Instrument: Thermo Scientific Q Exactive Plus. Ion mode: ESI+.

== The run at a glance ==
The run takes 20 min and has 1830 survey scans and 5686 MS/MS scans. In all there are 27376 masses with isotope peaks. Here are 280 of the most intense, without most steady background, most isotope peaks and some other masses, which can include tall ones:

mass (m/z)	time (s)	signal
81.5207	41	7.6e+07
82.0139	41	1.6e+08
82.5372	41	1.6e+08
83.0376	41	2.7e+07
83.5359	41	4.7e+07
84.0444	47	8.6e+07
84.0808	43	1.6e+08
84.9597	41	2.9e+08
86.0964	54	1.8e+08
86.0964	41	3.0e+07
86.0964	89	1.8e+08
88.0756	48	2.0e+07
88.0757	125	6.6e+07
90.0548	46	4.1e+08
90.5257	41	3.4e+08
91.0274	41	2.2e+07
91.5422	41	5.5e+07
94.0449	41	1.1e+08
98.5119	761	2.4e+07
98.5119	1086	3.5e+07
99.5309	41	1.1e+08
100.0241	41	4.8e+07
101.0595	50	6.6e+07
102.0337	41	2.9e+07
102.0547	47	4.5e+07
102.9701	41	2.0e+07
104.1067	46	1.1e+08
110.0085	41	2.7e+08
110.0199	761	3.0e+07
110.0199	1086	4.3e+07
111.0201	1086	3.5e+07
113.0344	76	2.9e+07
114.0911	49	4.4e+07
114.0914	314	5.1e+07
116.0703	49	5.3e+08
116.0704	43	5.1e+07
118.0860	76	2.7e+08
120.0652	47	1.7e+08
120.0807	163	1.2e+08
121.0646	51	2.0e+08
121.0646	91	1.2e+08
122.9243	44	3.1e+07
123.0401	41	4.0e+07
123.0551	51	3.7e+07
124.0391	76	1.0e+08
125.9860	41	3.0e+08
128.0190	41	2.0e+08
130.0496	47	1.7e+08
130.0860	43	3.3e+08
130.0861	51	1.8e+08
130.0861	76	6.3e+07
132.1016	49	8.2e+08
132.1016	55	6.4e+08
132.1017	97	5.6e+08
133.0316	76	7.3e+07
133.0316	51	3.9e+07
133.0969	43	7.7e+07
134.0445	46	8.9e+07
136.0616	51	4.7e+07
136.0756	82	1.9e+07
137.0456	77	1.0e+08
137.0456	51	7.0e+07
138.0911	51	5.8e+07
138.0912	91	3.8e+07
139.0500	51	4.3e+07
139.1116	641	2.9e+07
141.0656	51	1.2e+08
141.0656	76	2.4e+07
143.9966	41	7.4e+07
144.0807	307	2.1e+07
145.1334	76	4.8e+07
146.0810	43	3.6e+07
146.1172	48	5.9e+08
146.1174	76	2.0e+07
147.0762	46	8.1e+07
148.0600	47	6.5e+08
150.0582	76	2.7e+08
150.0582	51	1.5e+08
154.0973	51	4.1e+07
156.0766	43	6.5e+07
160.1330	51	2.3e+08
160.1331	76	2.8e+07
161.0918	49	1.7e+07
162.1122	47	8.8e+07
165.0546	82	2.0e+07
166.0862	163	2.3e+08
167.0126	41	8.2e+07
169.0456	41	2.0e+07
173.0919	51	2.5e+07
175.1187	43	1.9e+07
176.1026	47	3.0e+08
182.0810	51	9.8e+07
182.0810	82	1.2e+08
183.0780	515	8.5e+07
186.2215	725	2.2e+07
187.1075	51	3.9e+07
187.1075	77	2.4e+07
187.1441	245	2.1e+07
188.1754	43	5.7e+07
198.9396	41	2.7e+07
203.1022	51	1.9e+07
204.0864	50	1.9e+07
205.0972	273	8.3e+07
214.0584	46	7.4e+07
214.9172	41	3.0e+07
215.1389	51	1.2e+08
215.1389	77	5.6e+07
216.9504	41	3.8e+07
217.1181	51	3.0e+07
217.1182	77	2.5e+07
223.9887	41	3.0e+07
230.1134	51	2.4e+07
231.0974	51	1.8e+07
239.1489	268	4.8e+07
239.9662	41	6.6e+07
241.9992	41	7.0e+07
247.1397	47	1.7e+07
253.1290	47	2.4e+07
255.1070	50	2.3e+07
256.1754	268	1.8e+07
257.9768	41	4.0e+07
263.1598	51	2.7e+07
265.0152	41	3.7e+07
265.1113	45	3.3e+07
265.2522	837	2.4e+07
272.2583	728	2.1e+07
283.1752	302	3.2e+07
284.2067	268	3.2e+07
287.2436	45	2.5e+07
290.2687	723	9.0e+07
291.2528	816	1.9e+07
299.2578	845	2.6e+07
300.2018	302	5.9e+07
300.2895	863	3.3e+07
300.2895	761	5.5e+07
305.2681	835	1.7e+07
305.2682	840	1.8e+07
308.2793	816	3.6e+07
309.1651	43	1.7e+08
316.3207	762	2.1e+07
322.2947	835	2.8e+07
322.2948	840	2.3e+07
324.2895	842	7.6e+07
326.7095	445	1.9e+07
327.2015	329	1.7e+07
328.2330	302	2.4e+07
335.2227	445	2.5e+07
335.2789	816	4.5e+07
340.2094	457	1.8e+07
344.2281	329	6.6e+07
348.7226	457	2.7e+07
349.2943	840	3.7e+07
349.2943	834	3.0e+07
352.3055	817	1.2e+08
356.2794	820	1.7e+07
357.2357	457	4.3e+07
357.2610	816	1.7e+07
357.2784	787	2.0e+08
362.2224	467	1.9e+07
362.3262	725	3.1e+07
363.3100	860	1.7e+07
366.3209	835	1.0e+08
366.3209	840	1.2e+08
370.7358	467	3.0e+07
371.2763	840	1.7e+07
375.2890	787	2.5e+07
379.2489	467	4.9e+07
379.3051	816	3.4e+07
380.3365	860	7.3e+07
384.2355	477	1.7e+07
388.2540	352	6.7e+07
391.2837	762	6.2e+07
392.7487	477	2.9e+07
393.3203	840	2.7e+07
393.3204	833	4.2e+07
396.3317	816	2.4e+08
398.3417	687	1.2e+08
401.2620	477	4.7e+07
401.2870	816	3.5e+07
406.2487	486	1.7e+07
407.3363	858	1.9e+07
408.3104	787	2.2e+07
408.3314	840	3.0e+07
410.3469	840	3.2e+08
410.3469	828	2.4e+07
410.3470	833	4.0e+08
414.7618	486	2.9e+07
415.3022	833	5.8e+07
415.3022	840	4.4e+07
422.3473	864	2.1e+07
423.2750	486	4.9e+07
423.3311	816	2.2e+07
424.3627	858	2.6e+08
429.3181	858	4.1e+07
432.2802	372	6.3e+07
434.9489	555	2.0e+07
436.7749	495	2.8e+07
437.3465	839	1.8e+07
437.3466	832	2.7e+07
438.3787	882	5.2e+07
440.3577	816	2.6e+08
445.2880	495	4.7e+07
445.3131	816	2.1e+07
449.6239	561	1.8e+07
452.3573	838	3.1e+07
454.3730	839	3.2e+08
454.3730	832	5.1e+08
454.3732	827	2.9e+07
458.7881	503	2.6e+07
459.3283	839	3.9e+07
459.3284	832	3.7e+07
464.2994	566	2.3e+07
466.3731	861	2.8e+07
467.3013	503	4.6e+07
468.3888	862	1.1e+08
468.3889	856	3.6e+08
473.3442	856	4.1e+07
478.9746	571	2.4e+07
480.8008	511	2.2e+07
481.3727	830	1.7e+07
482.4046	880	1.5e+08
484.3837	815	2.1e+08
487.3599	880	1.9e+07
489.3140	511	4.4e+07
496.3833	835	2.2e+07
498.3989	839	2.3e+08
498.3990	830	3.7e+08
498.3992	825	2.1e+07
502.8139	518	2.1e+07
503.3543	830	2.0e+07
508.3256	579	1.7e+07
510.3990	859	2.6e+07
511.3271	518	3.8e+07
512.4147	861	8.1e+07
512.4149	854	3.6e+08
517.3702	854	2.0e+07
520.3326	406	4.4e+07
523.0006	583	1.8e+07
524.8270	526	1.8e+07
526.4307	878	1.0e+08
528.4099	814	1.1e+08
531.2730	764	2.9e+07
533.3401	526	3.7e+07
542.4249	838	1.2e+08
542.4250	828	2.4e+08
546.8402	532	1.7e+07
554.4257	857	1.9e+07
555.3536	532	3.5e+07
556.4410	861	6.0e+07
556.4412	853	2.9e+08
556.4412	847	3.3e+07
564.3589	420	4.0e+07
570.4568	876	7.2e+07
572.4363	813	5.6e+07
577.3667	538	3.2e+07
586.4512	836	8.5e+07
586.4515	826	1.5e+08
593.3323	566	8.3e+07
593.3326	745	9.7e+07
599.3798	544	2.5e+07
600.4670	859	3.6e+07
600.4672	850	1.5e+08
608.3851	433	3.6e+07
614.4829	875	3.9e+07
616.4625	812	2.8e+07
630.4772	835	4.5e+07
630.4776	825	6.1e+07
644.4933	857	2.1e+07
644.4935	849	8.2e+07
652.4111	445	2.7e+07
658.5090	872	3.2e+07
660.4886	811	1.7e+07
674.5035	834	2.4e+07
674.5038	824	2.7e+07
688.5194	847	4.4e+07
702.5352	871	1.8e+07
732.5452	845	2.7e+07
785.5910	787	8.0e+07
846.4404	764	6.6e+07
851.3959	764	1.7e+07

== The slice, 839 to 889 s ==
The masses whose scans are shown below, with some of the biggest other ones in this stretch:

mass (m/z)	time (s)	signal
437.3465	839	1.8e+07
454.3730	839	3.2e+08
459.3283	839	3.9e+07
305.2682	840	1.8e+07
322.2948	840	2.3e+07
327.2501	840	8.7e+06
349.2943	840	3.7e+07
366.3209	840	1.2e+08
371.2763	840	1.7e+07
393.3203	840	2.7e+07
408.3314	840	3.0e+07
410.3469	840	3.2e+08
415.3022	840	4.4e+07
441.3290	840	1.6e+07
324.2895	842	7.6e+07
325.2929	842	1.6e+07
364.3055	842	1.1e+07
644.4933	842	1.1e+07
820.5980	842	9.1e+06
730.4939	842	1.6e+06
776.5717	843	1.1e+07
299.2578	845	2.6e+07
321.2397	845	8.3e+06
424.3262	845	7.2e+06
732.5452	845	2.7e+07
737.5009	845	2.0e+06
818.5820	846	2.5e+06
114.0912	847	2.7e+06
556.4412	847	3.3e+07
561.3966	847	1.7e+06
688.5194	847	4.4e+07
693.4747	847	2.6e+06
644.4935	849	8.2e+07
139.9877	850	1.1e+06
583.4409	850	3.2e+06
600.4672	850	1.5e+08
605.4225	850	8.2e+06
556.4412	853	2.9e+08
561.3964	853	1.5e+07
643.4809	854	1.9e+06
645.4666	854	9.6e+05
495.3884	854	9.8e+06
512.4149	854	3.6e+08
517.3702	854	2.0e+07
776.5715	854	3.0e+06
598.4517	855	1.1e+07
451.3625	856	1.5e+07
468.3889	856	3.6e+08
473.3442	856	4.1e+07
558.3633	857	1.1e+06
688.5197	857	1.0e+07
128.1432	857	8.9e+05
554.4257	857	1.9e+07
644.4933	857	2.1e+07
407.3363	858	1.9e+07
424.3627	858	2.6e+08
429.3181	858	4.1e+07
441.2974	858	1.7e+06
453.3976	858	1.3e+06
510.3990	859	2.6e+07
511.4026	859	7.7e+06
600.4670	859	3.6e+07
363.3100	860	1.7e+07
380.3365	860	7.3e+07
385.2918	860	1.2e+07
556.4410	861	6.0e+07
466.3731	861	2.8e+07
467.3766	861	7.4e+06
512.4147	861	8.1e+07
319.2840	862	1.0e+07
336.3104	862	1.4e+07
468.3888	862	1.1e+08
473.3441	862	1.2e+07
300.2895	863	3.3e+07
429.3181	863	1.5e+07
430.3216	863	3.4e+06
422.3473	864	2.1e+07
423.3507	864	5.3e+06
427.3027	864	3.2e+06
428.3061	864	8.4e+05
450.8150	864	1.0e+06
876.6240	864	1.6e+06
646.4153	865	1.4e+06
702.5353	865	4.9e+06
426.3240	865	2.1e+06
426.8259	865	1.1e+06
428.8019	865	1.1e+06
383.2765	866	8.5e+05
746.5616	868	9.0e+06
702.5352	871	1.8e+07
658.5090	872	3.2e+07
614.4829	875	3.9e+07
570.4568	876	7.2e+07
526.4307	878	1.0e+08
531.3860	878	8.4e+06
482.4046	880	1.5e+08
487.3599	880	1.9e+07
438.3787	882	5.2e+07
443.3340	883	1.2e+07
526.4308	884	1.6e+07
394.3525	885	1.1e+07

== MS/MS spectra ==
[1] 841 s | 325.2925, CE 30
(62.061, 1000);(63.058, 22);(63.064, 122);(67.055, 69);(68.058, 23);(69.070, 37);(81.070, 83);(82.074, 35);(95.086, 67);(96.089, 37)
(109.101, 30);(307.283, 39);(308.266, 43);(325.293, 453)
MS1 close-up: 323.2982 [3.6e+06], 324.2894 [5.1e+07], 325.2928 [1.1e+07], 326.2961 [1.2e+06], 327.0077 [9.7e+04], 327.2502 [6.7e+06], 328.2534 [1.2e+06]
Tentatively the lipid Cer 20:1;O2 (C20H39NO3, [M+H-H2O]+). The selected precursor is its M+1 isotope peak.

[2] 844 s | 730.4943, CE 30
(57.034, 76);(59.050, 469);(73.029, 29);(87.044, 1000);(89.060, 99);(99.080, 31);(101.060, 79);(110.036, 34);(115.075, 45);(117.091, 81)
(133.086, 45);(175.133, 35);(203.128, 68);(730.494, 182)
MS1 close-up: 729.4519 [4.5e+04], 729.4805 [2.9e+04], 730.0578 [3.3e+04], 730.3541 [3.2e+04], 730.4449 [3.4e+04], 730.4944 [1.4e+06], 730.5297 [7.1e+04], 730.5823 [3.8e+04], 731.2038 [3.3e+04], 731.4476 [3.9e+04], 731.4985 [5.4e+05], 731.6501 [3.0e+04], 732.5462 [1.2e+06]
Ranked ion formulas (unconfirmed): C35H72NO14+, score 0.61. The first would be C35H68O14 as [M+NH4]+. Assuming C35H72NO14+: fragment formulas: 203.128 C10H19O4+, 117.091 C6H13O2+, 115.075 C6H11O2+, 101.060 C5H9O2+, 89.060 C4H9O2+, 87.044 C4H7O2+, 59.050 C3H7O+, 57.034 C3H5O+.

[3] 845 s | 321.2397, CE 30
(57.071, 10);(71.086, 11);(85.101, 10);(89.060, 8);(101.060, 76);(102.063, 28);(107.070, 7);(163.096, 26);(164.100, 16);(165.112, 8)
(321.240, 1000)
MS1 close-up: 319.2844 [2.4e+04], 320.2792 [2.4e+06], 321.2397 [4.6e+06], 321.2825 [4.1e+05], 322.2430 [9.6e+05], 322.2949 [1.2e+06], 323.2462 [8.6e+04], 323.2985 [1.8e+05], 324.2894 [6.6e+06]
Likely formula C18H34O3 ([M+Na]+, ion C18H34NaO3+). Likely class: Fatty Acyls. This ion alone may not settle the call.
Assigned peaks: 321.240: C18H34NaO3+ precursor; 107.070: C4H11O3+; 101.060: C5H9O2+; 85.101: C6H13+; 71.086: C5H11+; 57.071: C4H9+

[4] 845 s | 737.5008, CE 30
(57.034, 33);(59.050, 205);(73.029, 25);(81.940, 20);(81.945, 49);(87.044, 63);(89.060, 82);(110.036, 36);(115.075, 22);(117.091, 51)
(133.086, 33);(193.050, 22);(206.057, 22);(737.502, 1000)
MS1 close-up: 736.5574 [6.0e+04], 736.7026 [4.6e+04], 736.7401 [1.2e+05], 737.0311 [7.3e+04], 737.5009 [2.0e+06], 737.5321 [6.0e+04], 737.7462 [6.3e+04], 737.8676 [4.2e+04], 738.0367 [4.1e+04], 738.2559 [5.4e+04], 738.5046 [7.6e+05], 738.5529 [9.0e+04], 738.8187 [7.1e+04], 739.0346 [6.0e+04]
Likely formula C36H74O13 ([M+Na]+, ion C36H74NaO13+). This ion alone may not settle the call.
Assigned peaks: 737.502: C36H74NaO13+ precursor; 206.057: C11H10O4+•; 193.050: C10H9O4+; 117.091: C6H13O2+; 115.075: C6H11O2+; 110.036: C6H6O2+•; 89.060: C4H9O2+; 87.044: C4H7O2+; 73.029: C3H5O2+; 59.050: C3H7O+; 57.034: C3H5O+

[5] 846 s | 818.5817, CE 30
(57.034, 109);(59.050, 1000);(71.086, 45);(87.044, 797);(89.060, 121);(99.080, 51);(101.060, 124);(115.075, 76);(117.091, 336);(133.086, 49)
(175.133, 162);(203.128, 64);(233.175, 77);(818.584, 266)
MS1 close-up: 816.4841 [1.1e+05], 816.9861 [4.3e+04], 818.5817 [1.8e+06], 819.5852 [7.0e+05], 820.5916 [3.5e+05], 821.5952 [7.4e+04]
Ion formula probably C40H84NO15+. The call may need more than this one scan.
Ranked candidates for C40H80O15 [M+NH4]+: 41% CCCCCCCCCCCCCC(=O)OCCOCCOCCOCCOCCOCCOCCOCCOCCOCCOCCOCCOCCO; 59% other
Assigned peaks: 818.584: C40H84NO15+ precursor; 233.175: C12H25O4+; 203.128: C10H19O4+; 175.133: C9H19O3+; 117.091: C6H13O2+; 115.075: C6H11O2+; 101.060: C5H9O2+; 99.080: C6H11O+; 89.060: C4H9O2+; 87.044: C4H7O2+; 71.086: C5H11+; 59.050: C3H7O+; 57.034: C3H5O+

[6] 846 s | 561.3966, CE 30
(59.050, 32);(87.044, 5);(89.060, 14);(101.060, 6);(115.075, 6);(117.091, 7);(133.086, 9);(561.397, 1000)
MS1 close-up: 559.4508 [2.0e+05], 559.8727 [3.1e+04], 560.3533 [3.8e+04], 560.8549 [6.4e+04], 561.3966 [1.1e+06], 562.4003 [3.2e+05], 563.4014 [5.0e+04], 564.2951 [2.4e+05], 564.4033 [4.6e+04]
Likely formula C28H58O9 ([M+Na]+, ion C28H58NaO9+). Likely class: Organooxygen compounds. This ion alone may not settle the call.
Assigned peaks: 561.397: C28H58NaO9+ precursor; 117.091: C6H13O2+; 115.075: C6H11O2+; 101.060: C5H9O2+; 89.060: C4H9O2+; 87.044: C4H7O2+; 59.050: C3H7O+

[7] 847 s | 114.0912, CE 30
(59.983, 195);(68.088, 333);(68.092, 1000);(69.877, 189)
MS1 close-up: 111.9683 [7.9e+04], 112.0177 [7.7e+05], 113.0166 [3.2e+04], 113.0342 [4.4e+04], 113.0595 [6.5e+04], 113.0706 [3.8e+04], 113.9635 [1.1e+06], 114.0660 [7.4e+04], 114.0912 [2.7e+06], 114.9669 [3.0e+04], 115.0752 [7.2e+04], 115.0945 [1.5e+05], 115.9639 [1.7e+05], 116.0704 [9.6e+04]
The ion is C6H12NO+. Much of the strong signal is not assigned to this ion.

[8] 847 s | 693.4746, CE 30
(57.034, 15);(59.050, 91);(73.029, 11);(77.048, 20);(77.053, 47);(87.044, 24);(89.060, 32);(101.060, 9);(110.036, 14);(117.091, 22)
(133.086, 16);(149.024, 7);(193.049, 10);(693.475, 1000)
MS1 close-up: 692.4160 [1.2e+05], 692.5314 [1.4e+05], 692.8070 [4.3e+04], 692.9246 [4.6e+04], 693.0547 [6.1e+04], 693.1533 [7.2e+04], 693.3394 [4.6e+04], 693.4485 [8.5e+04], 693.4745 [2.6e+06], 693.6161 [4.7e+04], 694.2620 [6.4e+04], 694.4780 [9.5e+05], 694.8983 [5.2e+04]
Likely formula C34H70O12 ([M+Na]+, ion C34H70NaO12+). This ion alone may not settle the call.
Assigned peaks: 693.475: C34H70NaO12+ precursor; 193.049: C10H9O4+; 149.024: C8H5O3+; 117.091: C6H13O2+; 110.036: C6H6O2+•; 101.060: C5H9O2+; 89.060: C4H9O2+; 87.044: C4H7O2+; 73.029: C3H5O2+; 59.050: C3H7O+; 57.034: C3H5O+

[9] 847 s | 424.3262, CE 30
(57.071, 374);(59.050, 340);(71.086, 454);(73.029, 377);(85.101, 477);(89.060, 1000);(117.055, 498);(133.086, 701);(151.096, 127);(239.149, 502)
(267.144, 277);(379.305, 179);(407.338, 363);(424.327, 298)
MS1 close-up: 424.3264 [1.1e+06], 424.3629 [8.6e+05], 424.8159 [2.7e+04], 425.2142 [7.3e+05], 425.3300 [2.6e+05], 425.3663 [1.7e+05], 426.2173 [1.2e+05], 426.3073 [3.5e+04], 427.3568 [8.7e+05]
[M+NH4]+ of C21H42O7; a weak lead is CCCCCCCCCCOCCOCCOCCOCCOCC(=O)OC or something close to it. Likely class: Carboxylic acids and derivatives. This scan alone may not settle the call.
Assigned peaks: 424.327: C21H46NO7+ precursor; 379.305: C20H43O6+ loss of CH3NO; 267.144: C11H23O7+; 239.149: C10H23O6+; 151.096: C6H15O4+; 117.055: C5H9O3+; 89.060: C4H9O2+; 85.101: C6H13+; 73.029: C3H5O2+; 71.086: C5H11+; 59.050: C3H7O+; 57.071: C4H9+

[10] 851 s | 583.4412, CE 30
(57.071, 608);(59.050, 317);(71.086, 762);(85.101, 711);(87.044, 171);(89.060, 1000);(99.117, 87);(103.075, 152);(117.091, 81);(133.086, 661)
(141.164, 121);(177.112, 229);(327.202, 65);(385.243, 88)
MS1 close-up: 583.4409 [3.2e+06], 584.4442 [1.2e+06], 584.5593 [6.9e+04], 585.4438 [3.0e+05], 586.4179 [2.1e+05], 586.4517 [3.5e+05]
[M+H]+ of C30H62O10; probably Polidocanol, CCCCCCCCCCCCOCCOCCOCCOCCOCCOCCOCCOCCOCCO or a near isomer. Likely class: Organooxygen compounds.
Assigned peaks: 385.243: C17H37O9+; 327.202: C14H31O8+; 177.112: C8H17O4+; 141.164: C10H21+; 117.091: C6H13O2+; 103.075: C5H11O2+; 99.117: C7H15+; 89.060: C4H9O2+; 87.044: C4H7O2+; 85.101: C6H13+; 71.086: C5H11+; 59.050: C3H7O+; 57.071: C4H9+

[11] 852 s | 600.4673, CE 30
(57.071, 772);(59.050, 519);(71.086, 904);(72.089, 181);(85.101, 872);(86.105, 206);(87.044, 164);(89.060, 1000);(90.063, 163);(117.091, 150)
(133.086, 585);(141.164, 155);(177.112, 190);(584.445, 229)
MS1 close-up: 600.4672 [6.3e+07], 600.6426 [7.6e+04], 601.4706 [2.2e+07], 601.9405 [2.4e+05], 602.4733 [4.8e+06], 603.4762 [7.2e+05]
Appears at about the same time as scan 10, and together they fit one molecule, C30H62O10, as [M+H]+ there and [M+NH4]+ here. From this scan alone: [M+NH4]+ of C30H62O10; a weak lead is CCCCCCCCCCOCC(C)OCC(C)OCCOCCOCCOCCOCCOCCOCCO or something close to it. Likely class: Organooxygen compounds.
Assigned peaks: 177.112: C8H17O4+; 141.164: C10H21+; 117.091: C6H13O2+; 89.060: C4H9O2+; 87.044: C4H7O2+; 85.101: C6H13+; 71.086: C5H11+; 59.050: C3H7O+; 57.071: C4H9+

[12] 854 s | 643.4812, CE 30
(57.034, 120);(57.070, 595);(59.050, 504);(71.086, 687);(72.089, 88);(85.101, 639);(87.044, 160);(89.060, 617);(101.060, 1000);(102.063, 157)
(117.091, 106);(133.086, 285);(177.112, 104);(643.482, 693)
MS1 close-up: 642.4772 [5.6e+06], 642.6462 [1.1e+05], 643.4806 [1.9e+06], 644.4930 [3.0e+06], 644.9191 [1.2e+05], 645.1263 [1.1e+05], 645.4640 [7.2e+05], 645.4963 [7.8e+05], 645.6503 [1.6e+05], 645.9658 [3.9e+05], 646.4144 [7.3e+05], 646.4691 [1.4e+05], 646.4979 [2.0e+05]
Likely formula C32H64O11 ([M+NH4]+, ion C32H68NO11+). The selected precursor is its M+1 isotope peak.

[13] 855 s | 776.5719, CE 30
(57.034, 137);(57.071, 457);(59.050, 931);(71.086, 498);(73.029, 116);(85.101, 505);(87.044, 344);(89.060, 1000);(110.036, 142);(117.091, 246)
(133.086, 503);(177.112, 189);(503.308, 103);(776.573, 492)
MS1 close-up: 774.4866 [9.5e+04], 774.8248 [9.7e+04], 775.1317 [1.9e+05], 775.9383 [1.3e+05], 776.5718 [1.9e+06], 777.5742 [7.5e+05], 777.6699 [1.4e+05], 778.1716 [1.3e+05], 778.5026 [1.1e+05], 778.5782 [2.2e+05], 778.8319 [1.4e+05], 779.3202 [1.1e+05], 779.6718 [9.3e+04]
Likely formula C38H78O14 ([M+NH4]+, ion C38H82NO14+). Likely class: Organooxygen compounds. This scan alone may not settle the call.
Ranked candidates for C38H78O14 [M+NH4]+: 38% CCCCCCCCCCCCOCCOCCOCCOCCOCCOCCOCCOCCOCCOCCOCCOCCOCCO; 62% other
Assigned peaks: 776.573: C38H82NO14+ precursor; 503.308: C22H47O12+; 177.112: C8H17O4+; 117.091: C6H13O2+; 110.036: C6H6O2+•; 89.060: C4H9O2+; 87.044: C4H7O2+; 85.101: C6H13+; 73.029: C3H5O2+; 71.086: C5H11+; 59.050: C3H7O+; 57.071: C4H9+; 57.034: C3H5O+

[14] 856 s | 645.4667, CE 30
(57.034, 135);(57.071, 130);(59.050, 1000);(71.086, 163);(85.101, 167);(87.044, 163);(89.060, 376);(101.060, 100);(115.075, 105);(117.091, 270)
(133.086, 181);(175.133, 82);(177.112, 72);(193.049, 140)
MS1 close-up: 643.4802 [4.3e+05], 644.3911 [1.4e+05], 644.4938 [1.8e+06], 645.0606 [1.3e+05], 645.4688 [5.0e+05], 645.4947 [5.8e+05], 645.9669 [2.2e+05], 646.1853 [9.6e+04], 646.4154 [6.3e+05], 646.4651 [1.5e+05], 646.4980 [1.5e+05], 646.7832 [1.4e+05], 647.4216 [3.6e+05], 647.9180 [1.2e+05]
Fragments with one fitting formula: 117.091 C6H13O2+, 115.075 C6H11O2+, 101.060 C5H9O2+, 89.060 C4H9O2+, 87.044 C4H7O2+, 85.101 C6H13+, 71.086 C5H11+, 59.050 C3H7O+, 57.071 C4H9+, 57.034 C3H5O+. Possible markers: 89.060 (polyethylene glycol unit). The spectrum may be mixed.

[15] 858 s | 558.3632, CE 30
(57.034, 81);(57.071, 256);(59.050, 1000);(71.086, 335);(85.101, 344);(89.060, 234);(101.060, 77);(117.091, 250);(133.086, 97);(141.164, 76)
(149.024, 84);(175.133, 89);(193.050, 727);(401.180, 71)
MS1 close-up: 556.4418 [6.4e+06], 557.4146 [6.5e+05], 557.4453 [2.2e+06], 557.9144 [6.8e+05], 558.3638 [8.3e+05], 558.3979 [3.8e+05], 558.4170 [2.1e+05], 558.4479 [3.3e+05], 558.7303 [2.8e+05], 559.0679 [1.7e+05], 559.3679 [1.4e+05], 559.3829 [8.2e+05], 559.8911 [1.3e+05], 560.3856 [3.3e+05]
Ion formula probably C29H52NO9+. The spectrum may be mixed.
Assigned peaks: 401.180: C19H29O9+; 193.050: C10H9O4+; 175.133: C9H19O3+; 149.024: C8H5O3+; 141.164: C10H21+; 117.091: C6H13O2+; 101.060: C5H9O2+; 89.060: C4H9O2+; 85.101: C6H13+; 71.086: C5H11+; 59.050: C3H7O+; 57.071: C4H9+; 57.034: C3H5O+

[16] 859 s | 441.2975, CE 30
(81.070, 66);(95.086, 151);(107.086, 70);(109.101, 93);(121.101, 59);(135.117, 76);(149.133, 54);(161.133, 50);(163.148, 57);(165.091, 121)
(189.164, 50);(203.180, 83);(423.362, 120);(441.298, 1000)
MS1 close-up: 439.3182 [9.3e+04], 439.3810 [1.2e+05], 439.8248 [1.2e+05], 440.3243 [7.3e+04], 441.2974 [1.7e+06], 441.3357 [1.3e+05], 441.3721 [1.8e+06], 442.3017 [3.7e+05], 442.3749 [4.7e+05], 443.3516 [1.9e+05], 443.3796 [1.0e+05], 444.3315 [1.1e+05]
Tentatively the lipid MG 23:5 (C26H42O4, [M+Na]+). This ion alone may not settle the call. The spectrum may be mixed.
Assigned peaks: 441.298: C26H42NaO4+ precursor; 203.180: C15H23+; 189.164: C14H21+; 165.091: C10H13O2+; 163.148: C12H19+; 161.133: C12H17+; 149.133: C11H17+; 135.117: C10H15+; 121.101: C9H13+; 109.101: C8H13+; 107.086: C8H11+; 95.086: C7H11+; 81.070: C6H9+

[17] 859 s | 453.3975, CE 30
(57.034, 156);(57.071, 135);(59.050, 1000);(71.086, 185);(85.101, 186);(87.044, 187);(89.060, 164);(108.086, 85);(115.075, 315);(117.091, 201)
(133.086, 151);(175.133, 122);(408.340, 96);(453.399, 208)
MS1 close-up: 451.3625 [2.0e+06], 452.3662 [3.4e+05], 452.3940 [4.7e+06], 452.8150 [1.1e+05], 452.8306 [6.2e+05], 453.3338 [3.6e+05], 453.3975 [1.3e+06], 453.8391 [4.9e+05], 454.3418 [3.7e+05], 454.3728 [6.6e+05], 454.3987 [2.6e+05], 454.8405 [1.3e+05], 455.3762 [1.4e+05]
Fragments with one fitting formula: 117.091 C6H13O2+, 115.075 C6H11O2+, 89.060 C4H9O2+, 87.044 C4H7O2+, 85.101 C6H13+, 71.086 C5H11+, 59.050 C3H7O+, 57.071 C4H9+, 57.034 C3H5O+. Possible markers: 89.060 (polyethylene glycol unit). The spectrum may be mixed.

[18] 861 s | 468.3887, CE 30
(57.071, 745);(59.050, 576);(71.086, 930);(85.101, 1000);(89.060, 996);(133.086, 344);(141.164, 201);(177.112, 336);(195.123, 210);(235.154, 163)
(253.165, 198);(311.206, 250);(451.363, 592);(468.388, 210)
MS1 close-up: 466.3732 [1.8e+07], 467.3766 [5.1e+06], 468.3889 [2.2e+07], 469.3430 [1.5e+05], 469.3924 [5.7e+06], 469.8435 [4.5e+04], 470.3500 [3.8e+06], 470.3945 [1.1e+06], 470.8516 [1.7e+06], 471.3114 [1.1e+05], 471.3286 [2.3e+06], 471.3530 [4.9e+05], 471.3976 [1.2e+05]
[M+NH4]+ of C24H50O7; a weak lead is Hexaethylene glycol monododecyl ether, CCCCCCCCCCCCOCCOCCOCCOCCOCCOCCO or something close to it. Likely class: Organooxygen compounds.
Assigned peaks: 468.388: C24H54NO7+ precursor; 451.363: C24H51O7+ loss of NH3; 311.206: C14H31O7+; 253.165: C11H25O6+; 235.154: C11H23O5+; 195.123: C8H19O5+; 141.164: C10H21+; 85.101: C6H13+; 71.086: C5H11+; 59.050: C3H7O+; 57.071: C4H9+

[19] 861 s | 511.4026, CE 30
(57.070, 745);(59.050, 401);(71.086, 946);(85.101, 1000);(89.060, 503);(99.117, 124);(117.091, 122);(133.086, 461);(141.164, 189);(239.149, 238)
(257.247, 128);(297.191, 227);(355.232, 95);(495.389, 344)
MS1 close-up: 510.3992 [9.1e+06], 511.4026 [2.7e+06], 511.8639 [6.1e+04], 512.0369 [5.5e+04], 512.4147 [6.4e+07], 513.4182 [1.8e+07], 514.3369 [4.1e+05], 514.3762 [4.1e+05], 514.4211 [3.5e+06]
Fragments with one fitting formula: 141.164 C10H21+, 117.091 C6H13O2+, 99.117 C7H15+, 89.060 C4H9O2+, 85.101 C6H13+, 71.086 C5H11+, 59.050 C3H7O+, 57.070 C4H9+. Possible markers: 89.060 (polyethylene glycol unit).

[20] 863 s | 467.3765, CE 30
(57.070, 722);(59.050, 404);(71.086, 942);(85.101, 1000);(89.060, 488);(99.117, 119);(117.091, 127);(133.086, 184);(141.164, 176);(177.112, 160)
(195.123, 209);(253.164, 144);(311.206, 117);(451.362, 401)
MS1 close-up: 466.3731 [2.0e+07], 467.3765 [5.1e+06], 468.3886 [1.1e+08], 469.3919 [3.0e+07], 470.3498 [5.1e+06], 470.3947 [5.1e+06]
Fragments with one fitting formula: 141.164 C10H21+, 117.091 C6H13O2+, 99.117 C7H15+, 89.060 C4H9O2+, 85.101 C6H13+, 71.086 C5H11+, 59.050 C3H7O+, 57.070 C4H9+. Possible markers: 89.060 (polyethylene glycol unit).

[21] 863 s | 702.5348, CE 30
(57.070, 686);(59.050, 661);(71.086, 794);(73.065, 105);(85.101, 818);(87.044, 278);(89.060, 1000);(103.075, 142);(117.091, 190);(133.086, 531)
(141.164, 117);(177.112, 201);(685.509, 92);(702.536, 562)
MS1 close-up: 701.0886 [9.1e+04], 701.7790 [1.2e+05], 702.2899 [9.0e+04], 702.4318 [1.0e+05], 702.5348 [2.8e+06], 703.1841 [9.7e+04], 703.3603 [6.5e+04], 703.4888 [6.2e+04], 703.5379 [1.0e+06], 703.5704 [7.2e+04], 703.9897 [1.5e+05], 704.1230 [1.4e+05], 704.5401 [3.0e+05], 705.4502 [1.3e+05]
Likely formula C35H72O12 ([M+NH4]+, ion C35H76NO12+). Likely class: Organooxygen compounds.
Ranked candidates for C35H72O12 [M+NH4]+: 15% CCCCCCCCCCOCC(C)OCC(C)OCC(C)OCCOCCOCCOCCOCCOCCOCCOCCO (in silico); 4% CCCCCCCCCCCCCOCCOCCOCCOCCOCCOCCOCCOCCOCCOCCOCCO; 81% other
Assigned peaks: 702.536: C35H76NO12+ precursor; 685.509: C35H73O12+ loss of NH3; 177.112: C8H17O4+; 141.164: C10H21+; 117.091: C6H13O2+; 103.075: C5H11O2+; 89.060: C4H9O2+; 87.044: C4H7O2+; 85.101: C6H13+; 73.065: C4H9O+; 71.086: C5H11+; 59.050: C3H7O+; 57.070: C4H9+

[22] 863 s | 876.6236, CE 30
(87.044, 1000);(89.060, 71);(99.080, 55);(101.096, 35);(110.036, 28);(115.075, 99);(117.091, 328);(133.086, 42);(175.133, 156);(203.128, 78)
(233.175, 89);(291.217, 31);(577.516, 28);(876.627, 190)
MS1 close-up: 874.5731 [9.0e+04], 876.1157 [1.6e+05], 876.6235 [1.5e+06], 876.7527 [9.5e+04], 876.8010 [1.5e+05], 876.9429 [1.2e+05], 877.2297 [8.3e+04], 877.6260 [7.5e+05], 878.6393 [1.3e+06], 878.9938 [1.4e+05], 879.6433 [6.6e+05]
Fragments with one fitting formula: 117.091 C6H13O2+, 115.075 C6H11O2+, 99.080 C6H11O+, 89.060 C4H9O2+, 87.044 C4H7O2+.

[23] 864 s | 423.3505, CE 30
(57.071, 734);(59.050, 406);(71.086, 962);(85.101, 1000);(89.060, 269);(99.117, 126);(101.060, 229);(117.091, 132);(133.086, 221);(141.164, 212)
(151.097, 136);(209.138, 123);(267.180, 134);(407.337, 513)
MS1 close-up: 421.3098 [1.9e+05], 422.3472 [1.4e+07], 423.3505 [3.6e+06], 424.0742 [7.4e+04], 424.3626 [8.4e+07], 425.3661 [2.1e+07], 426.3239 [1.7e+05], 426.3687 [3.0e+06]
Fragments with one fitting formula: 151.097 C6H15O4+, 141.164 C10H21+, 117.091 C6H13O2+, 101.060 C5H9O2+, 99.117 C7H15+, 89.060 C4H9O2+, 85.101 C6H13+, 71.086 C5H11+, 59.050 C3H7O+, 57.071 C4H9+. Possible markers: 89.060 (polyethylene glycol unit).

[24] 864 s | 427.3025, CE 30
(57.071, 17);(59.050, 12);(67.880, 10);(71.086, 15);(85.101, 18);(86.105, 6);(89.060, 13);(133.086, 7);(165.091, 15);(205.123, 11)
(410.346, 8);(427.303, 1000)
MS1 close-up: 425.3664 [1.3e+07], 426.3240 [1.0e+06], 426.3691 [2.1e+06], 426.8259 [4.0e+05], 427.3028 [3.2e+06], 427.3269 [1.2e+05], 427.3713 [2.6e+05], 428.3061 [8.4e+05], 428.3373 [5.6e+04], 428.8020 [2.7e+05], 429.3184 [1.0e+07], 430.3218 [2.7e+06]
Ion formula probably C22H44NaO6+.
Assigned peaks: 427.303: C22H44NaO6+ precursor; 205.123: C13H17O2+; 165.091: C10H13O2+; 85.101: C6H13+; 71.086: C5H11+; 59.050: C3H7O+; 57.071: C4H9+

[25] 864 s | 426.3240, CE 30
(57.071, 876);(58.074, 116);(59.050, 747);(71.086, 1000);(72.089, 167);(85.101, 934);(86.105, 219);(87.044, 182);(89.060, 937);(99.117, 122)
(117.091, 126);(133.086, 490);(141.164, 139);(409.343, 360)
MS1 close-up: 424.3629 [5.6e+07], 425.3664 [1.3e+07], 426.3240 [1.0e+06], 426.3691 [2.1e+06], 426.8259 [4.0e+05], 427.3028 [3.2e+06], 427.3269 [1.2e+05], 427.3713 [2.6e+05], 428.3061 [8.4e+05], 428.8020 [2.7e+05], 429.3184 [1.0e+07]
Fragments with one fitting formula: 141.164 C10H21+, 117.091 C6H13O2+, 99.117 C7H15+, 89.060 C4H9O2+, 87.044 C4H7O2+, 85.101 C6H13+, 71.086 C5H11+, 59.050 C3H7O+, 57.071 C4H9+. Possible markers: 89.060 (polyethylene glycol unit). The spectrum may be mixed.

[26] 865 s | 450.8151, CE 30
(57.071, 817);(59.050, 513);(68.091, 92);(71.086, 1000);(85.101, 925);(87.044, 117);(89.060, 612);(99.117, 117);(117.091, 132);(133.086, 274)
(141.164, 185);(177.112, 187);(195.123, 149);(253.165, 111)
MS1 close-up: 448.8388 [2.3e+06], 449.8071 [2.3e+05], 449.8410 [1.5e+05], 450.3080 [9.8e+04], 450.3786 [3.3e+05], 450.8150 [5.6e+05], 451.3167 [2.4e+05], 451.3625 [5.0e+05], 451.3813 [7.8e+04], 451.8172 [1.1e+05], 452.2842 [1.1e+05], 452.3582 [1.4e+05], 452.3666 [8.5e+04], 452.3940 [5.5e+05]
Fragments with one fitting formula: 141.164 C10H21+, 117.091 C6H13O2+, 99.117 C7H15+, 89.060 C4H9O2+, 87.044 C4H7O2+, 85.101 C6H13+, 71.086 C5H11+, 59.050 C3H7O+, 57.071 C4H9+. Possible markers: 89.060 (polyethylene glycol unit). The spectrum may be mixed.

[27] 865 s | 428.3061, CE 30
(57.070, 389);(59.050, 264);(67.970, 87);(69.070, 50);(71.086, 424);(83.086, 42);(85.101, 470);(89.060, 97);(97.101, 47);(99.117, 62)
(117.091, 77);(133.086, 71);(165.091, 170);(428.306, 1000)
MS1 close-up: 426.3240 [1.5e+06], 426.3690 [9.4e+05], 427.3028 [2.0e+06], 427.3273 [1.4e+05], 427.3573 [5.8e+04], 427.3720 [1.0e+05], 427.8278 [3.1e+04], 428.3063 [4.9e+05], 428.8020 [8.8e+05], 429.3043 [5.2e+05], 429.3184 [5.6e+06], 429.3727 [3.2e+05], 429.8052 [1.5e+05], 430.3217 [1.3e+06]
Fragments with one fitting formula: 117.091 C6H13O2+, 99.117 C7H15+, 97.101 C7H13+, 89.060 C4H9O2+, 85.101 C6H13+, 83.086 C6H11+, 71.086 C5H11+, 69.070 C5H9+, 59.050 C3H7O+, 57.070 C4H9+. Possible markers: 89.060 (polyethylene glycol unit). The spectrum may be mixed.

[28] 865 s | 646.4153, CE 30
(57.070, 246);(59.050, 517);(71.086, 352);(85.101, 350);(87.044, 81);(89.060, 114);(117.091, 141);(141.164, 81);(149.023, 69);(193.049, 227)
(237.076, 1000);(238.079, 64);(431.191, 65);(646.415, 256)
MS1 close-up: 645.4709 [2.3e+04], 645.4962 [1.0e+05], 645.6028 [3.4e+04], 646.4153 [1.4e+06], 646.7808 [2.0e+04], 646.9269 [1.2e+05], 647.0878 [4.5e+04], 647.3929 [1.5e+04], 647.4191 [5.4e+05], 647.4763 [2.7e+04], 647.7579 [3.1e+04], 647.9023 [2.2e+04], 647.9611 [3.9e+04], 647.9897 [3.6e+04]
Fragments with one fitting formula: 141.164 C10H21+, 117.091 C6H13O2+, 89.060 C4H9O2+, 87.044 C4H7O2+, 85.101 C6H13+, 71.086 C5H11+, 59.050 C3H7O+, 57.070 C4H9+.

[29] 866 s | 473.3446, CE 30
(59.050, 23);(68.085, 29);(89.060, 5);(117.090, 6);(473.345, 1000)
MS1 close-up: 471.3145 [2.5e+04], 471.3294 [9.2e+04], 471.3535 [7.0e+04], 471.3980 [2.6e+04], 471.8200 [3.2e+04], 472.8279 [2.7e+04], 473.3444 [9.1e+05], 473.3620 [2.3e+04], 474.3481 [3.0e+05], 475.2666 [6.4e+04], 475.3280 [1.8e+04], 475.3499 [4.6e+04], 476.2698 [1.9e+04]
Appears at about the same time as scan 18, and the two masses fit one molecule, C24H50O7, as [M+NH4]+ there and [M+Na]+ here. That would make the ion C24H50NaO7+.
Assigned peaks: 473.345: C24H50NaO7+ precursor; 117.090: C6H13O2+; 59.050: C3H7O+

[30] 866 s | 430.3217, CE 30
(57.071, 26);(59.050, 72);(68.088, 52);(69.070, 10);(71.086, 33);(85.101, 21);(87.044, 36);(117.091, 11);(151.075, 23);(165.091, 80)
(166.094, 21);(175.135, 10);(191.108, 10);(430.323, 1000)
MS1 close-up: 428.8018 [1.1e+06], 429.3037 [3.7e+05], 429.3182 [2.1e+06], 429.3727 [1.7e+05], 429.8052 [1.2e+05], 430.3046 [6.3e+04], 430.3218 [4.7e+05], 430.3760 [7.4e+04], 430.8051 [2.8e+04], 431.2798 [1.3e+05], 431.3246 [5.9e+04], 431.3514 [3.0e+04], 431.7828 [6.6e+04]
Fragments with one fitting formula: 117.091 C6H13O2+, 87.044 C4H7O2+, 85.101 C6H13+, 71.086 C5H11+, 69.070 C5H9+, 59.050 C3H7O+, 57.071 C4H9+.

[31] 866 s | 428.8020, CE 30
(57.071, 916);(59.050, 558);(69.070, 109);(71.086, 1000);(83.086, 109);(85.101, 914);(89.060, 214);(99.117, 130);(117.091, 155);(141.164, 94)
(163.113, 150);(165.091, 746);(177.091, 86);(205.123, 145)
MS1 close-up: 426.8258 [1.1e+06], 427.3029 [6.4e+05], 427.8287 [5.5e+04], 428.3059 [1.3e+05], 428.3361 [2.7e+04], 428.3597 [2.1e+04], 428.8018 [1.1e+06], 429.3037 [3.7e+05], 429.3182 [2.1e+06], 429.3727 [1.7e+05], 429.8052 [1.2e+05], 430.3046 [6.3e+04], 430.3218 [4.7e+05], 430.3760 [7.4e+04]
Fragments with one fitting formula: 141.164 C10H21+, 117.091 C6H13O2+, 99.117 C7H15+, 89.060 C4H9O2+, 85.101 C6H13+, 83.086 C6H11+, 71.086 C5H11+, 69.070 C5H9+, 59.050 C3H7O+, 57.071 C4H9+. Possible markers: 89.060 (polyethylene glycol unit). The spectrum may be mixed.

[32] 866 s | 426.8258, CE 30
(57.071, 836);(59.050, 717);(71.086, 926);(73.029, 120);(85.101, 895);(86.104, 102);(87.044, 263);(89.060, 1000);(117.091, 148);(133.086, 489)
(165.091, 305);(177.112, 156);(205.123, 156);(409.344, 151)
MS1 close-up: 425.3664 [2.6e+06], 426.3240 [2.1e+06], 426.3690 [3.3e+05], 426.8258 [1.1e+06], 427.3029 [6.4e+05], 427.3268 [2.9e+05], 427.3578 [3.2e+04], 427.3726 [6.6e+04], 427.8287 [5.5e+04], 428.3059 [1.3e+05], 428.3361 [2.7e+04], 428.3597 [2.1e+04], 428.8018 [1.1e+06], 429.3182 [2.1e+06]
Fragments with one fitting formula: 117.091 C6H13O2+, 89.060 C4H9O2+, 87.044 C4H7O2+, 85.101 C6H13+, 73.029 C3H5O2+, 71.086 C5H11+, 59.050 C3H7O+, 57.071 C4H9+. Possible markers: 89.060 (polyethylene glycol unit). The spectrum may be mixed.

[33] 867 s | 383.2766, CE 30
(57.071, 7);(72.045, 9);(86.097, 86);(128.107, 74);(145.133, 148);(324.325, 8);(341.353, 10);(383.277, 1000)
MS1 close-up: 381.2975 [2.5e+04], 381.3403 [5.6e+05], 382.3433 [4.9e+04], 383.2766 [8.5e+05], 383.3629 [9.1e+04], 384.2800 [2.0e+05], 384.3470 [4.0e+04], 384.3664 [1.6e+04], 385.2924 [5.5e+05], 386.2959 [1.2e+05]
Ranked ion formulas (unconfirmed): C18H35N6O3+, score 0.39. Fragments with one fitting formula: 145.133 C7H17N2O+, 128.107 C7H14NO+, 86.097 C5H12N+, 72.045 C3H6NO+. Possible markers: 86.097 (leucine or isoleucine immonium).

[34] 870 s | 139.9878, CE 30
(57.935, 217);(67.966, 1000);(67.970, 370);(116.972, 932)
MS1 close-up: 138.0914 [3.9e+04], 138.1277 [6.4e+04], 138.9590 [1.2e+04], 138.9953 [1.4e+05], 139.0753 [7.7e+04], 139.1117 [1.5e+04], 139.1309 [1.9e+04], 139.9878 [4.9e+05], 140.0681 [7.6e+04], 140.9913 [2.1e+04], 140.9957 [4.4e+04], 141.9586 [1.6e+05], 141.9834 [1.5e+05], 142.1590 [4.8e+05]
Likely inorganic or metal-containing ion.

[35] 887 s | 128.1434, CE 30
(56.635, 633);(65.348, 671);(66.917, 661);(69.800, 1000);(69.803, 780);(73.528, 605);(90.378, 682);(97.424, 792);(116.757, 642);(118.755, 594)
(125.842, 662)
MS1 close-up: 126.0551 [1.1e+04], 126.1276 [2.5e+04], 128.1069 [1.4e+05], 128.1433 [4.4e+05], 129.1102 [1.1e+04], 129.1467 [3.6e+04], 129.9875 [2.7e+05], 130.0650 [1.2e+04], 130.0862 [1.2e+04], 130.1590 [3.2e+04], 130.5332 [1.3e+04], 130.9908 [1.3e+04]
The ion is C8H18N+. This scan alone may not settle the call. Much of the strong signal is not assigned to this ion.

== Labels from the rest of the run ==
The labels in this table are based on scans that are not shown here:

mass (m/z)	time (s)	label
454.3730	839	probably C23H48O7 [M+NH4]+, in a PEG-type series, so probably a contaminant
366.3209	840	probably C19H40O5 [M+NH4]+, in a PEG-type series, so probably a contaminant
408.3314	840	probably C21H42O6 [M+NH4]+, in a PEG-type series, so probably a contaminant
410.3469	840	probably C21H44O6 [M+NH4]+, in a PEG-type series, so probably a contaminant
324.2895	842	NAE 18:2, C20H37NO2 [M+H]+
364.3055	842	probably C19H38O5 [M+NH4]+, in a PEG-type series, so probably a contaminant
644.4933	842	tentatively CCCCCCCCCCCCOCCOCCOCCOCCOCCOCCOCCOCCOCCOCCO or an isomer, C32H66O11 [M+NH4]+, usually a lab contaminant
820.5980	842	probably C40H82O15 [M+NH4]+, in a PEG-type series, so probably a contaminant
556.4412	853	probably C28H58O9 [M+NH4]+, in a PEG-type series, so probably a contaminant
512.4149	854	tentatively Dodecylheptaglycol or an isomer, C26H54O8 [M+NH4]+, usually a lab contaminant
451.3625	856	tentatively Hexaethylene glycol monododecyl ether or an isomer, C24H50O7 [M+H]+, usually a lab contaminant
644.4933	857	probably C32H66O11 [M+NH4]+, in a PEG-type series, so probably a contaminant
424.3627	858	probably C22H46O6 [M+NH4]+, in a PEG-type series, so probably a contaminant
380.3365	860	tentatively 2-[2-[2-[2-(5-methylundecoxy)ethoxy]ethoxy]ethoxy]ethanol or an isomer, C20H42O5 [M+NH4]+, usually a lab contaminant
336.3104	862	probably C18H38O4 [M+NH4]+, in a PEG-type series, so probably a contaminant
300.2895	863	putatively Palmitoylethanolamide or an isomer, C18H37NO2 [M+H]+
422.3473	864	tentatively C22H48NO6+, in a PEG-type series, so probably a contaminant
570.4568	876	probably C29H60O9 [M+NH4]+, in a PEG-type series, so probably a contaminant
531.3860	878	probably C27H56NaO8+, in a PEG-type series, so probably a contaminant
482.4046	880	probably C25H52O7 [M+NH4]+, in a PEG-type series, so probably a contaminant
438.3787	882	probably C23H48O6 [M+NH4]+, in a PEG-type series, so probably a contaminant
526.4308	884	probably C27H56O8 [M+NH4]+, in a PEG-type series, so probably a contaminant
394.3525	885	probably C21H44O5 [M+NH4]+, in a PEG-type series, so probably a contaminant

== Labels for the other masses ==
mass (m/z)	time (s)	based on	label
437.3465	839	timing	probably [M+H]+ of the molecule that gives 454.3730 (C23H48O7), in a PEG-type series, so probably a contaminant
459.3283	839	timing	probably [M+Na]+ of the molecule that gives 454.3730 (C23H48O7), in a PEG-type series, so probably a contaminant
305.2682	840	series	likely a PEG-type polymer or detergent, in a series 44.026 Da apart in neutral mass
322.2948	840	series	likely a PEG-type polymer or detergent, in a series 44.026 Da apart in neutral mass
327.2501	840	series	likely a PEG-type polymer or detergent, in a series 44.026 Da apart in neutral mass
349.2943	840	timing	probably [M+H]+ of the molecule that gives 366.3209 (C19H40O5), in a PEG-type series, so probably a contaminant
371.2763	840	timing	probably [M+Na]+ of the molecule that gives 366.3209 (C19H40O5), in a PEG-type series, so probably a contaminant
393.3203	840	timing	probably [M+H]+ of the molecule that gives 410.3469 (C21H44O6), in a PEG-type series, so probably a contaminant
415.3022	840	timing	probably [M+Na]+ of the molecule that gives 410.3469 (C21H44O6), in a PEG-type series, so probably a contaminant
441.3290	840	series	likely a PEG-type polymer or detergent, in a series 44.026 Da apart in neutral mass
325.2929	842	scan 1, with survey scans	probably an isotope peak of 324.2895
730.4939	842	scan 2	unassigned
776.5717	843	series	likely a PEG-type polymer or detergent, in a series 44.026 Da apart in neutral mass
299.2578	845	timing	probably [M+H]+ of the molecule that gives 321.2397 (C18H34O3)
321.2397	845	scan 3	probably C18H34O3 [M+Na]+
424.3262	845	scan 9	tentatively CCCCCCCCCCOCCOCCOCCOCCOCC(=O)OC or an isomer, C21H42O7 [M+NH4]+, usually a lab contaminant
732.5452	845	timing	probably [M+NH4]+ of the molecule that gives 737.5009 (C36H74O13)
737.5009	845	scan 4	probably C36H74O13 [M+Na]+
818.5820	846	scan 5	tentatively C40H84NO15+
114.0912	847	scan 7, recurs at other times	probably C6H12NO+ (the spectrum may be mixed) (perhaps background, or a peak's tail)
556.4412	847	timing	probably [M+NH4]+ of the molecule that gives 561.3966 (C28H58O9)
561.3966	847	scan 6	probably C28H58O9 [M+Na]+
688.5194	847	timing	probably [M+NH4]+ of the molecule that gives 693.4747 (C34H70O12), in a PEG-type series, so probably a contaminant
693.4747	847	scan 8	probably C34H70O12 [M+Na]+, in a PEG-type series, so probably a contaminant
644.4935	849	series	likely a PEG-type polymer or detergent, in a series 44.026 Da apart in neutral mass
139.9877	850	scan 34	probably an inorganic or metal-containing ion
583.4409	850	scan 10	likely Polidocanol or an isomer, C30H62O10 [M+H]+, usually a lab contaminant
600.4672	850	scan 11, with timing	tentatively CCCCCCCCCCOCC(C)OCC(C)OCCOCCOCCOCCOCCOCCOCCO or an isomer, C30H62O10 [M+NH4]+, usually a lab contaminant, though it may just be [M+NH4]+ of the molecule that gives 583.4409 (likely Polidocanol or an isomer), usually a lab contaminant
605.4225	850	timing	probably [M+Na]+ of the molecule that gives 583.4409 (likely Polidocanol or an isomer), usually a lab contaminant
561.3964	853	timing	probably [M+Na]+ of the molecule that gives 556.4412 (C28H58O9), in a PEG-type series, so probably a contaminant
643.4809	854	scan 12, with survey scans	probably an isotope peak of 642.4775
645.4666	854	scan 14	unassigned
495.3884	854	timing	probably [M+H]+ of the molecule that gives 512.4149 (tentatively Dodecylheptaglycol or an isomer), usually a lab contaminant
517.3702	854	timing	probably [M+Na]+ of the molecule that gives 512.4149 (tentatively Dodecylheptaglycol or an isomer), usually a lab contaminant
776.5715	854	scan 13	probably C38H78O14 [M+NH4]+, in a PEG-type series, so probably a contaminant
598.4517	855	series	likely a PEG-type polymer or detergent, in a series 44.026 Da apart in neutral mass
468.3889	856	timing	probably [M+NH4]+ of the molecule that gives 451.3625 (tentatively Hexaethylene glycol monododecyl ether or an isomer), usually a lab contaminant
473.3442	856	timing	probably [M+Na]+ of the molecule that gives 451.3625 (tentatively Hexaethylene glycol monododecyl ether or an isomer), usually a lab contaminant
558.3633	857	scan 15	tentatively C29H52NO9+ (the spectrum may be mixed)
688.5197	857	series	likely a PEG-type polymer or detergent, in a series 44.026 Da apart in neutral mass
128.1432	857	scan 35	probably C8H18N+ (the spectrum may be mixed)
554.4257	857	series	likely a PEG-type polymer or detergent, in a series 44.026 Da apart in neutral mass
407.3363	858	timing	probably [M+H]+ of the molecule that gives 424.3627 (C22H46O6), in a PEG-type series, so probably a contaminant
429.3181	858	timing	probably [M+Na]+ of the molecule that gives 424.3627 (C22H46O6), in a PEG-type series, so probably a contaminant
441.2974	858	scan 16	tentatively MG 23:5, C26H42O4 [M+Na]+ (the spectrum may be mixed)
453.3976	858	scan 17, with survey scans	probably an isotope peak of 452.3939
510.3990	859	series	likely a PEG-type polymer or detergent, in a series 44.026 Da apart in neutral mass
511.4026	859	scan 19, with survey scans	probably an isotope peak of 510.3990
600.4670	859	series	likely a PEG-type polymer or detergent, in a series 44.026 Da apart in neutral mass
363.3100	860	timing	probably [M+H]+ of the molecule that gives 380.3365 (C20H42O5), usually a lab contaminant
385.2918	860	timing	probably [M+Na]+ of the molecule that gives 380.3365 (C20H42O5), usually a lab contaminant
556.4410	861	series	likely a PEG-type polymer or detergent, in a series 44.026 Da apart in neutral mass
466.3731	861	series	likely a PEG-type polymer or detergent, in a series 44.026 Da apart in neutral mass
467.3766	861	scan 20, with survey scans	probably an isotope peak of 466.3731
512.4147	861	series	likely a PEG-type polymer or detergent, in a series 44.026 Da apart in neutral mass
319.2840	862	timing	probably [M+H]+ of the molecule that gives 336.3104 (C18H38O4), in a PEG-type series, so probably a contaminant
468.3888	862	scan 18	tentatively Hexaethylene glycol monododecyl ether or an isomer, C24H50O7 [M+NH4]+, usually a lab contaminant
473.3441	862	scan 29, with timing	probably [M+Na]+ of the molecule that gives 468.3888 (tentatively Hexaethylene glycol monododecyl ether or an isomer), usually a lab contaminant
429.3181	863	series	likely a PEG-type polymer or detergent, in a series 44.026 Da apart in neutral mass
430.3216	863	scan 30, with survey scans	probably an isotope peak of 429.3181
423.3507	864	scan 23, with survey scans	probably an isotope peak of 422.3473
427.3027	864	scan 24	tentatively C22H44NaO6+
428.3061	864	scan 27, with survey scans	probably an isotope peak of 427.3027
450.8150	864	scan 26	unassigned
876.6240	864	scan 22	unassigned
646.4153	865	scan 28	unassigned
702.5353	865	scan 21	probably C35H72O12 [M+NH4]+, in a PEG-type series, so probably a contaminant
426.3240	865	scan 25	unassigned
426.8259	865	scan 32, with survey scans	probably an isotope peak of 426.3240
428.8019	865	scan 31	unassigned
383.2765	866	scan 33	unassigned
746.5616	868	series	likely a PEG-type polymer or detergent, in a series 44.026 Da apart in neutral mass
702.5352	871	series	likely a PEG-type polymer or detergent, in a series 44.026 Da apart in neutral mass
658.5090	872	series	likely a PEG-type polymer or detergent, in a series 44.026 Da apart in neutral mass
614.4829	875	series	likely a PEG-type polymer or detergent, in a series 44.026 Da apart in neutral mass
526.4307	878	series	likely a PEG-type polymer or detergent, in a series 44.026 Da apart in neutral mass
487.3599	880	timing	probably [M+Na]+ of the molecule that gives 482.4046 (C25H52O7), in a PEG-type series, so probably a contaminant
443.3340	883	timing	probably [M+Na]+ of the molecule that gives 438.3787 (C23H48O6), in a PEG-type series, so probably a contaminant

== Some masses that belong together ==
- At 839 s, 3 masses probably come from one molecule, C23H48O7, in a PEG-type series, so probably a contaminant: 454.3730 [M+NH4]+, 437.3465 [M+H]+ and 459.3283 [M+Na]+.
- At 840 s, 3 masses probably come from one molecule, C21H44O6, in a PEG-type series, so probably a contaminant: 410.3469 [M+NH4]+, 393.3203 [M+H]+ and 415.3022 [M+Na]+.
- At 840 s, 3 masses probably come from one molecule, C19H40O5, in a PEG-type series, so probably a contaminant: 366.3209 [M+NH4]+, 349.2943 [M+H]+ and 371.2763 [M+Na]+.
- At 845 s, 2 masses probably come from one molecule, C18H34O3: 321.2397 [M+Na]+ and 299.2578 [M+H]+.
- At 845 s, 2 masses probably come from one molecule, C36H74O13: 737.5009 [M+Na]+ and 732.5452 [M+NH4]+.
- At 847 s, 2 masses probably come from one molecule, C34H70O12, in a PEG-type series, so probably a contaminant: 693.4747 [M+Na]+ and 688.5194 [M+NH4]+.
- At 847 s, 2 masses probably come from one molecule, C28H58O9: 561.3966 [M+Na]+ and 556.4412 [M+NH4]+.
- At 850 s, 2 masses probably come from one molecule, likely Polidocanol or an isomer (C30H62O10), usually a lab contaminant: 583.4409 [M+H]+ and 605.4225 [M+Na]+.
- At 853 s, 2 masses probably come from one molecule, C28H58O9, in a PEG-type series, so probably a contaminant: 556.4412 [M+NH4]+ and 561.3964 [M+Na]+.
- At 854 s, 3 masses probably come from one molecule, tentatively Dodecylheptaglycol or an isomer (C26H54O8), usually a lab contaminant: 512.4149 [M+NH4]+, 495.3884 [M+H]+ and 517.3702 [M+Na]+.
- At 856 s, 3 masses probably come from one molecule, tentatively Hexaethylene glycol monododecyl ether or an isomer (C24H50O7), usually a lab contaminant: 451.3625 [M+H]+, 473.3442 [M+Na]+ and 468.3889 [M+NH4]+.
- At 858 s, 3 masses probably come from one molecule, C22H46O6, in a PEG-type series, so probably a contaminant: 424.3627 [M+NH4]+, 407.3363 [M+H]+ and 429.3181 [M+Na]+.
- At 860 s, 3 masses probably come from one molecule, tentatively 2-[2-[2-[2-(5-methylundecoxy)ethoxy]ethoxy]ethoxy]ethanol or an isomer (C20H42O5), usually a lab contaminant: 380.3365 [M+NH4]+, 363.3100 [M+H]+ and 385.2918 [M+Na]+.
- At 862 s, 2 masses probably come from one molecule, tentatively Hexaethylene glycol monododecyl ether or an isomer (C24H50O7), usually a lab contaminant: 468.3888 [M+NH4]+ and 473.3441 [M+Na]+.
- At 862 s, 2 masses probably come from one molecule, C18H38O4, in a PEG-type series, so probably a contaminant: 336.3104 [M+NH4]+ and 319.2840 [M+H]+.
- At 880 s, 2 masses probably come from one molecule, C25H52O7, in a PEG-type series, so probably a contaminant: 482.4046 [M+NH4]+ and 487.3599 [M+Na]+.
- At 882 s, 2 masses probably come from one molecule, C23H48O6, in a PEG-type series, so probably a contaminant: 438.3787 [M+NH4]+ and 443.3340 [M+Na]+.